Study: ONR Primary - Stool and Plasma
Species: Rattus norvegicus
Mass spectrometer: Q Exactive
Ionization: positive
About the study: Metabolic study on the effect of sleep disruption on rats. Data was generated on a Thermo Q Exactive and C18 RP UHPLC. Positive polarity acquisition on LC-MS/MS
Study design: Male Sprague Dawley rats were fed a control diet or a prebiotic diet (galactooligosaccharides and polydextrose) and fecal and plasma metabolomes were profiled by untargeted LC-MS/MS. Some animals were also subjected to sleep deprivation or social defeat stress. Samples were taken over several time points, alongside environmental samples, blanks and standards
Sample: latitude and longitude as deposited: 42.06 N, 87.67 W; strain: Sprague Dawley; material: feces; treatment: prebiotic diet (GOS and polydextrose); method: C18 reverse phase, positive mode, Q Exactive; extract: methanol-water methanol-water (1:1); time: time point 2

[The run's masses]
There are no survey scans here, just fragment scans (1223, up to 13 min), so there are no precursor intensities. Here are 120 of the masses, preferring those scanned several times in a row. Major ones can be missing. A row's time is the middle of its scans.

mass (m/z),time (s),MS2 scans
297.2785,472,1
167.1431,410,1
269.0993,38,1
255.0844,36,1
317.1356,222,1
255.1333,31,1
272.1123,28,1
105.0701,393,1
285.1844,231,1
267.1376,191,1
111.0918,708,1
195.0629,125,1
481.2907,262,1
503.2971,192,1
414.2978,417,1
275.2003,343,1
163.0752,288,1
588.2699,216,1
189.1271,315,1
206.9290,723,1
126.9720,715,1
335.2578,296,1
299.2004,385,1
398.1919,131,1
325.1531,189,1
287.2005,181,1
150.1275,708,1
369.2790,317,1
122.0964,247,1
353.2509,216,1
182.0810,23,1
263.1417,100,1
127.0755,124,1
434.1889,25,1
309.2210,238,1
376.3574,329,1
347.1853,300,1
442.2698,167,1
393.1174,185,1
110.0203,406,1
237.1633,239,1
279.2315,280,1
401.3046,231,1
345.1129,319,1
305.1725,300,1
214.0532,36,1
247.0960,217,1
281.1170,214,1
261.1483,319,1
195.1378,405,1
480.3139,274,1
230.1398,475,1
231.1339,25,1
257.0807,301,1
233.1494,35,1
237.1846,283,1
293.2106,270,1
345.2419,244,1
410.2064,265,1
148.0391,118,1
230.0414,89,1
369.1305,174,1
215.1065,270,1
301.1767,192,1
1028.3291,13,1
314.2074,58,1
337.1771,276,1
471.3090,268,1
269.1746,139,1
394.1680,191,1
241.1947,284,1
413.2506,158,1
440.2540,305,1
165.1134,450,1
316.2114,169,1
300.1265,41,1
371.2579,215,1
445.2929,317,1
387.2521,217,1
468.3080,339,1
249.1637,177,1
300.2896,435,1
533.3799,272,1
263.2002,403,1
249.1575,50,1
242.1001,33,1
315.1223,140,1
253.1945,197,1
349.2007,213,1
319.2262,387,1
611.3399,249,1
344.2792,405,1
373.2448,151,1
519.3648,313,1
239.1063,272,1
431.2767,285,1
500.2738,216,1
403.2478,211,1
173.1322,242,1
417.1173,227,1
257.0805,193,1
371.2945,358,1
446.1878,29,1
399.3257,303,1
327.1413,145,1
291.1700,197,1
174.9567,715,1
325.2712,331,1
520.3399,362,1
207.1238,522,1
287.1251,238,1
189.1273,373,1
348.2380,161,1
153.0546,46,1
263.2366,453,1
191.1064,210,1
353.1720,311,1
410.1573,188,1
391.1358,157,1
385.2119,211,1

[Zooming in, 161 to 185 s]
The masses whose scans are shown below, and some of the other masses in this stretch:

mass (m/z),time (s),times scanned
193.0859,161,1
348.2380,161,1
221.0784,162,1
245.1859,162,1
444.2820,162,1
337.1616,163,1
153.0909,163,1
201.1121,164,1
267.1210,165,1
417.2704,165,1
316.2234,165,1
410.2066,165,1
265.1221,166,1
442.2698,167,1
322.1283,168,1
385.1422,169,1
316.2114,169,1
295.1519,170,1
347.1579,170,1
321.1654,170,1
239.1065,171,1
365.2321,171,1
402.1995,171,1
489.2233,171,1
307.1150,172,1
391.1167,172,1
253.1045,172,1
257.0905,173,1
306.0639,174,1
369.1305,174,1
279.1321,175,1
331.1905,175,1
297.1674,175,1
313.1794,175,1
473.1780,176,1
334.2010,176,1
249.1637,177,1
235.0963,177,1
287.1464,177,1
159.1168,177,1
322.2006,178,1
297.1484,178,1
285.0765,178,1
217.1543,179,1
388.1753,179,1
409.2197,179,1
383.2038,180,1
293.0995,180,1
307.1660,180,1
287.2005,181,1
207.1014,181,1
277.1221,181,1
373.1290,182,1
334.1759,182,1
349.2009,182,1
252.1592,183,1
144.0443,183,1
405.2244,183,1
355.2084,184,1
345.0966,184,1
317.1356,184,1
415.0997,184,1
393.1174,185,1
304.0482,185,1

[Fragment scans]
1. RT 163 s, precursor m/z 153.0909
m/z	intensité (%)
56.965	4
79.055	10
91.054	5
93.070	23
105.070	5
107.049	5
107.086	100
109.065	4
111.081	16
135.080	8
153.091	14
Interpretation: Fragments: 111.081 C7H11O+, 107.086 C8H11+, 93.070 C7H9+, 79.055 C6H7+. The ion is C9H13O2+. Confidence 1.00.

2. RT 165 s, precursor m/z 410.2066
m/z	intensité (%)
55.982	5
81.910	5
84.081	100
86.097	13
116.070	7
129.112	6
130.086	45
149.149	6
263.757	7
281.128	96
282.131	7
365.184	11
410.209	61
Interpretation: Formula candidates: C23H28N3O4+, score 0.38; C19H34NNaO5P+, score 0.13. By mass alone: 130.086 C6H12NO2+, 116.070 C5H10NO2+, 86.097 C5H12N+, 84.081 C5H10N+.

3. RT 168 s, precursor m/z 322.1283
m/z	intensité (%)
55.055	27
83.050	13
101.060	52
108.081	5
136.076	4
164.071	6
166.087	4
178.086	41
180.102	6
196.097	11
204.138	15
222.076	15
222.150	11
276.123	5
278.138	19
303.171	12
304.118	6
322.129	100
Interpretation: Peaks explained: 222.076 C11H12NO4+, 204.138 C13H18NO+, 178.086 C10H12NO2+, 101.060 C5H9O2+, 83.050 C5H7O+, 55.055 C4H7+. The ion is C16H20NO6+. Confidence 0.98.

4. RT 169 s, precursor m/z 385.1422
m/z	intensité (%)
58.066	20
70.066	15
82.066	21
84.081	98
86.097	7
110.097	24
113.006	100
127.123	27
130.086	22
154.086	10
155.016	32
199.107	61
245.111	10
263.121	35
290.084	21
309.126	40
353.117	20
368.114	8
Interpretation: Peaks explained: 113.006 C5H5OS+, 84.081 C5H10N+. Tentative composition C17H25N2O6S+. Confidence 0.70.

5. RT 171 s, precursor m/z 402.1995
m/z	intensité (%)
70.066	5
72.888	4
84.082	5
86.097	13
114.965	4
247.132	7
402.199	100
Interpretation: Ion C19H29N3NaO5+, likely [M+Na]+ of C19H29N3O5; structure open. A better scan would help confirm this. Confidence 0.92.
Ranked candidates for C19H29N3O5 [M+Na]+:
Thr-Ile-Phe, CCC(C)C(NC(=O)C(N)C(C)O)C(=O)NC(Cc1ccccc1)C(=O)O: 10%
not listed: 90%

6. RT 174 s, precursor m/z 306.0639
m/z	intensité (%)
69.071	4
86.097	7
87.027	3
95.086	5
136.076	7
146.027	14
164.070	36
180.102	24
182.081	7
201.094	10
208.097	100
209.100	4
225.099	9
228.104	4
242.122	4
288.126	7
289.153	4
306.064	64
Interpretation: Formula candidates: C11H16NO7S+, score 0.78. Top candidate: [M+H]+ of C11H15NO7S. Under C11H16NO7S+: assigned ions: 208.097 C11H14NO3+, 164.070 C9H10NO2+.

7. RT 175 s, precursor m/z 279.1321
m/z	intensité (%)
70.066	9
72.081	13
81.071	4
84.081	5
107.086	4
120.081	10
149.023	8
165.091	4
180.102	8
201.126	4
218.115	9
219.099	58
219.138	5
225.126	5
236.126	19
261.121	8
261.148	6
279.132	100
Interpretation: Precursor loses H2O to 261.121, HNCO to 236.126. By mass alone: 120.081 C8H10N+, 107.086 C8H11+, 84.081 C5H10N+, 72.081 C4H10N+.

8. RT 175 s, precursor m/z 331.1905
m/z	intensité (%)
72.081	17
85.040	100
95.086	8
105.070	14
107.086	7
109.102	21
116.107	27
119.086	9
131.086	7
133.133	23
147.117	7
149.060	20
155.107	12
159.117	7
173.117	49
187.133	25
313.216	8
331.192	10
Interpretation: Fragments: 187.133 C10H19O3+, 173.117 C9H17O3+, 109.102 C8H13+. The ion is C20H27O4+.

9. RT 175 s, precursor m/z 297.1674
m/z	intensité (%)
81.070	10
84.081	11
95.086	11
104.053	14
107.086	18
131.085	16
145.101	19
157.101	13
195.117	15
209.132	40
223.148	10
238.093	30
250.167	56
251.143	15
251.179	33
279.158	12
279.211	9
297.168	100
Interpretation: Precursor loses H2O to 279.158, C3H9N to 238.093. By mass alone: 157.101 C12H13+, 145.101 C11H13+, 131.085 C10H11+, 107.086 C8H11+, 95.086 C7H11+.

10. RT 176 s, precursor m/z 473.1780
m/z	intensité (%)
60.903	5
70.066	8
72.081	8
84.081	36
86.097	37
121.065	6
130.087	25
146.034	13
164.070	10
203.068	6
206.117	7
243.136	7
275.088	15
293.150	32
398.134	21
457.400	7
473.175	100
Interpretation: By mass alone: 130.087 C6H12NO2+, 121.065 C8H9O+, 86.097 C5H12N+, 84.081 C5H10N+.

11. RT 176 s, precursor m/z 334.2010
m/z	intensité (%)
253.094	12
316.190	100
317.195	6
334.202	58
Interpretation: [M+H]+ of C19H27NO4; best candidate, uncertain: Drotebanol, COc1ccc2c(c1OC)C13CCN(C)C(C2)C1(O)CCC(O)C3. Confidence 0.59.
Ranked candidates for C19H27NO4 [M+H]+:
Drotebanol, COc1ccc2c(c1OC)C13CCN(C)C(C2)C1(O)CCC(O)C3: 59%
not listed: 41%

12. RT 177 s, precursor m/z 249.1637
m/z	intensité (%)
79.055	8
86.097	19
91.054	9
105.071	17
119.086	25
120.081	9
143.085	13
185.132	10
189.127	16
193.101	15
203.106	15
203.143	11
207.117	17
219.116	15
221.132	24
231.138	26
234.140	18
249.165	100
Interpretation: Precursor loses C2H4 to 221.132, C3H6 to 207.117, C4H8 to 193.101. By mass alone: 143.085 C11H11+, 119.086 C9H11+, 105.071 C8H9+, 91.054 C7H7+, 86.097 C5H12N+.

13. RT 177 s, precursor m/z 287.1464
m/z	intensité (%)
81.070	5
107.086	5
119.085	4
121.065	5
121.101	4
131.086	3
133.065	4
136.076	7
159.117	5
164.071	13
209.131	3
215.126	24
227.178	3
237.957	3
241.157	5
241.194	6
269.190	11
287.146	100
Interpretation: Assigned product ions: 215.126 C9H20NaO4+, 121.065 C8H9O+, 107.086 C8H11+, 81.070 C6H9+. Tentative composition C12H24NaO6+. Confidence 0.53.

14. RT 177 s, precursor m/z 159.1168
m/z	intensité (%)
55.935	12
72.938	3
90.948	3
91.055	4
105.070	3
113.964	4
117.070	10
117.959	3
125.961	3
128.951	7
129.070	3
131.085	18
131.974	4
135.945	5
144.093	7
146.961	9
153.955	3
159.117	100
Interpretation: Precursor loses C2H4 to 131.085, C3H6 to 117.070, C5H8 to 91.055. By mass alone: 131.085 C10H11+, 129.070 C10H9+, 117.070 C9H9+, 105.070 C8H9+, 91.055 C7H7+.

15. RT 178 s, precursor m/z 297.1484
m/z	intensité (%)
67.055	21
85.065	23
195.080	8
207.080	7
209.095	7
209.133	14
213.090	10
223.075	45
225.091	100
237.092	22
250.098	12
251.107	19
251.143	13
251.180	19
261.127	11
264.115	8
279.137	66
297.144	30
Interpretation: The ion is C19H21O3+. Confidence 1.00.

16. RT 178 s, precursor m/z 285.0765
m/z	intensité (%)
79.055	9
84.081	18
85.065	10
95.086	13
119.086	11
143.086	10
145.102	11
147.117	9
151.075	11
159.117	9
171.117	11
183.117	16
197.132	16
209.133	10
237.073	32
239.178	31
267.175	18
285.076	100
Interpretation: Precursor loses CH4S to 237.073. By mass alone: 143.086 C11H11+, 85.065 C5H9O+, 84.081 C5H10N+, 79.055 C6H7+.

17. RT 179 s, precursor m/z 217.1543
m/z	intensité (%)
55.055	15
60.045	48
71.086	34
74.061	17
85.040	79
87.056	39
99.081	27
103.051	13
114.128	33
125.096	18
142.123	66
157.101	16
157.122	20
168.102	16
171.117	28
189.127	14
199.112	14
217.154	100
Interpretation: Assigned product ions: 142.123 C8H16NO+, 114.128 C7H16N+, 87.056 C3H7N2O+, 85.040 C3H5N2O+, 71.086 C5H11+, 60.045 C2H6NO+. Ion C10H21N2O3+, likely [M+H]+ of C10H20N2O3; structure open. Confidence 0.85.

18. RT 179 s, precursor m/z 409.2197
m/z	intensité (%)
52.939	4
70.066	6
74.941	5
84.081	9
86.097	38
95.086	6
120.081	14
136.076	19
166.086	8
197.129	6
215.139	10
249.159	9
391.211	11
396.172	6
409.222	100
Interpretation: By mass alone: 136.076 C8H10NO+, 120.081 C8H10N+, 86.097 C5H12N+, 84.081 C5H10N+, 70.066 C4H8N+.

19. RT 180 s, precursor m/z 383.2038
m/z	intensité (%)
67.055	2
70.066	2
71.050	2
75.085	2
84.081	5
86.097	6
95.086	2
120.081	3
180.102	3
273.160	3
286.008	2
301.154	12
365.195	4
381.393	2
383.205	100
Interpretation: Precursor loses H2O to 365.195. By mass alone: 120.081 C8H10N+, 95.086 C7H11+, 86.097 C5H12N+, 84.081 C5H10N+, 67.055 C5H7+.

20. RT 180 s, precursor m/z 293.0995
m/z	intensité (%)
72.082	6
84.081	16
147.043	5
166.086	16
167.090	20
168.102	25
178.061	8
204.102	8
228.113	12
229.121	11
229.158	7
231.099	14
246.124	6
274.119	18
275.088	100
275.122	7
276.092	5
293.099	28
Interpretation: Precursor loses H2O to 275.088. By mass alone: 84.081 C5H10N+.

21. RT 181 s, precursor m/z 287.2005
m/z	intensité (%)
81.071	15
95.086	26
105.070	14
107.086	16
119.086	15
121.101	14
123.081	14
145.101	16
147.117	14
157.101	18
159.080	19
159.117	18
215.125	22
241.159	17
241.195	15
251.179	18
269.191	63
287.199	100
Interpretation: Precursor loses H2O to 269.191, CH2O2 to 241.195, C2H6O to 241.159. By mass alone: 159.117 C12H15+, 157.101 C12H13+, 145.101 C11H13+, 107.086 C8H11+, 95.086 C7H11+.

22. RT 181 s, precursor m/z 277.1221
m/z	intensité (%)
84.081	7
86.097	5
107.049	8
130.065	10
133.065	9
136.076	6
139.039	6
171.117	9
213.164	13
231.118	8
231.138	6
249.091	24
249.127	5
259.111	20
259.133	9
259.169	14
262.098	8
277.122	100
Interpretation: Precursor loses CO to 249.127, C2H4 to 249.091, CH2O2 to 231.118. By mass alone: 171.117 C13H15+, 130.065 C9H8N+, 107.049 C7H7O+, 86.097 C5H12N+, 84.081 C5H10N+.

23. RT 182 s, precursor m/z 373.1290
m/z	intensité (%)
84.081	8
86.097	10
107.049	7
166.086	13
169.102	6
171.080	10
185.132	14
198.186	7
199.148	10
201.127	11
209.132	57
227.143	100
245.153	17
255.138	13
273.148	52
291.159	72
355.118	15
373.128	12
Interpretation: Precursor loses H2O to 355.118. By mass alone: 169.102 C13H13+, 107.049 C7H7O+, 86.097 C5H12N+, 84.081 C5H10N+.

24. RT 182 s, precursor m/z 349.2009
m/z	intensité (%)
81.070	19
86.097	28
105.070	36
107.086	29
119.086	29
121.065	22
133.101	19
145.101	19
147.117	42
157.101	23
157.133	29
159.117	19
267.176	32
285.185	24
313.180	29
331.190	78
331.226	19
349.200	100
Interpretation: Precursor loses 2 H2O to 313.180, CH2O2 + H2O to 285.185. By mass alone: 157.133 C8H17N2O+, 147.117 C11H15+, 119.086 C9H11+, 107.086 C8H11+, 105.070 C8H9+.

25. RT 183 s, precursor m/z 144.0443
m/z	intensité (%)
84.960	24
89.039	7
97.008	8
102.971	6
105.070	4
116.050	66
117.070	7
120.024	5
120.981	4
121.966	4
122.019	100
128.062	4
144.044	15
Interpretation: Peaks explained: 116.050 C8H6N+, 89.039 C7H5+. The ion is C9H6NO+. Some main peaks are unassigned, so the spectrum may be mixed.

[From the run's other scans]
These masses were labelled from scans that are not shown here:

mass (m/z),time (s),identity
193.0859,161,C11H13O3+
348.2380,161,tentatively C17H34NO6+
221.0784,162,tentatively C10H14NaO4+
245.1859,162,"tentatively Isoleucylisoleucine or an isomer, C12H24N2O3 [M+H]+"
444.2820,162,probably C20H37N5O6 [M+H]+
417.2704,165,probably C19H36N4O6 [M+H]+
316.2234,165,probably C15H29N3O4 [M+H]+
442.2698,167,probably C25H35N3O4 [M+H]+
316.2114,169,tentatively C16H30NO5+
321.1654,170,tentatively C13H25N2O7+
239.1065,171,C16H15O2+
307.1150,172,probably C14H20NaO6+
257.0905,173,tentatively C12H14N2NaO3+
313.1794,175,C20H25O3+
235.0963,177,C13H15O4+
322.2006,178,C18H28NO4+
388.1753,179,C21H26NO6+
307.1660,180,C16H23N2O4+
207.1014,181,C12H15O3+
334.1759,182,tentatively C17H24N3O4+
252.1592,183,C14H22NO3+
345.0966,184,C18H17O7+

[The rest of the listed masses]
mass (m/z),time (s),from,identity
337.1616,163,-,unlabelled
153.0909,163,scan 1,C9H13O2+
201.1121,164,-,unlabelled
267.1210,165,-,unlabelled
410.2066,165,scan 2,unlabelled
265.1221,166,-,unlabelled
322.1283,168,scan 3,C16H20NO6+
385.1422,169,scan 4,tentatively C17H25N2O6S+
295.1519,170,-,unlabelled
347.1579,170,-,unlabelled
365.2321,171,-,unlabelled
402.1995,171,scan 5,probably C19H29N3O5 [M+Na]+
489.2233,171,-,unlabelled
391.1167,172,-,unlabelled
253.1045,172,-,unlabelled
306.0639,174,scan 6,unlabelled
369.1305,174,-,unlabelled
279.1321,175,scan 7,unlabelled
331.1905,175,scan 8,probably C20H27O4+
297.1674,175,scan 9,unlabelled
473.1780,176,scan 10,unlabelled
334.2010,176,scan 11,"tentatively Drotebanol, C19H27NO4 [M+H]+"
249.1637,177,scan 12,unlabelled
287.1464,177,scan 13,tentatively C12H24NaO6+
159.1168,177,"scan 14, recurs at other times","unlabelled (perhaps background, or a peak's tail)"
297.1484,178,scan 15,C19H21O3+
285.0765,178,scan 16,unlabelled
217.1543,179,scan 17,probably C10H20N2O3 [M+H]+
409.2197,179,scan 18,unlabelled
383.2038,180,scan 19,unlabelled
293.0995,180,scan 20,unlabelled
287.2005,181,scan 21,unlabelled
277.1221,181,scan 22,unlabelled
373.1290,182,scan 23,unlabelled
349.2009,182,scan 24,unlabelled
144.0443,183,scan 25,probably C9H6NO+ (the spectrum may be mixed)
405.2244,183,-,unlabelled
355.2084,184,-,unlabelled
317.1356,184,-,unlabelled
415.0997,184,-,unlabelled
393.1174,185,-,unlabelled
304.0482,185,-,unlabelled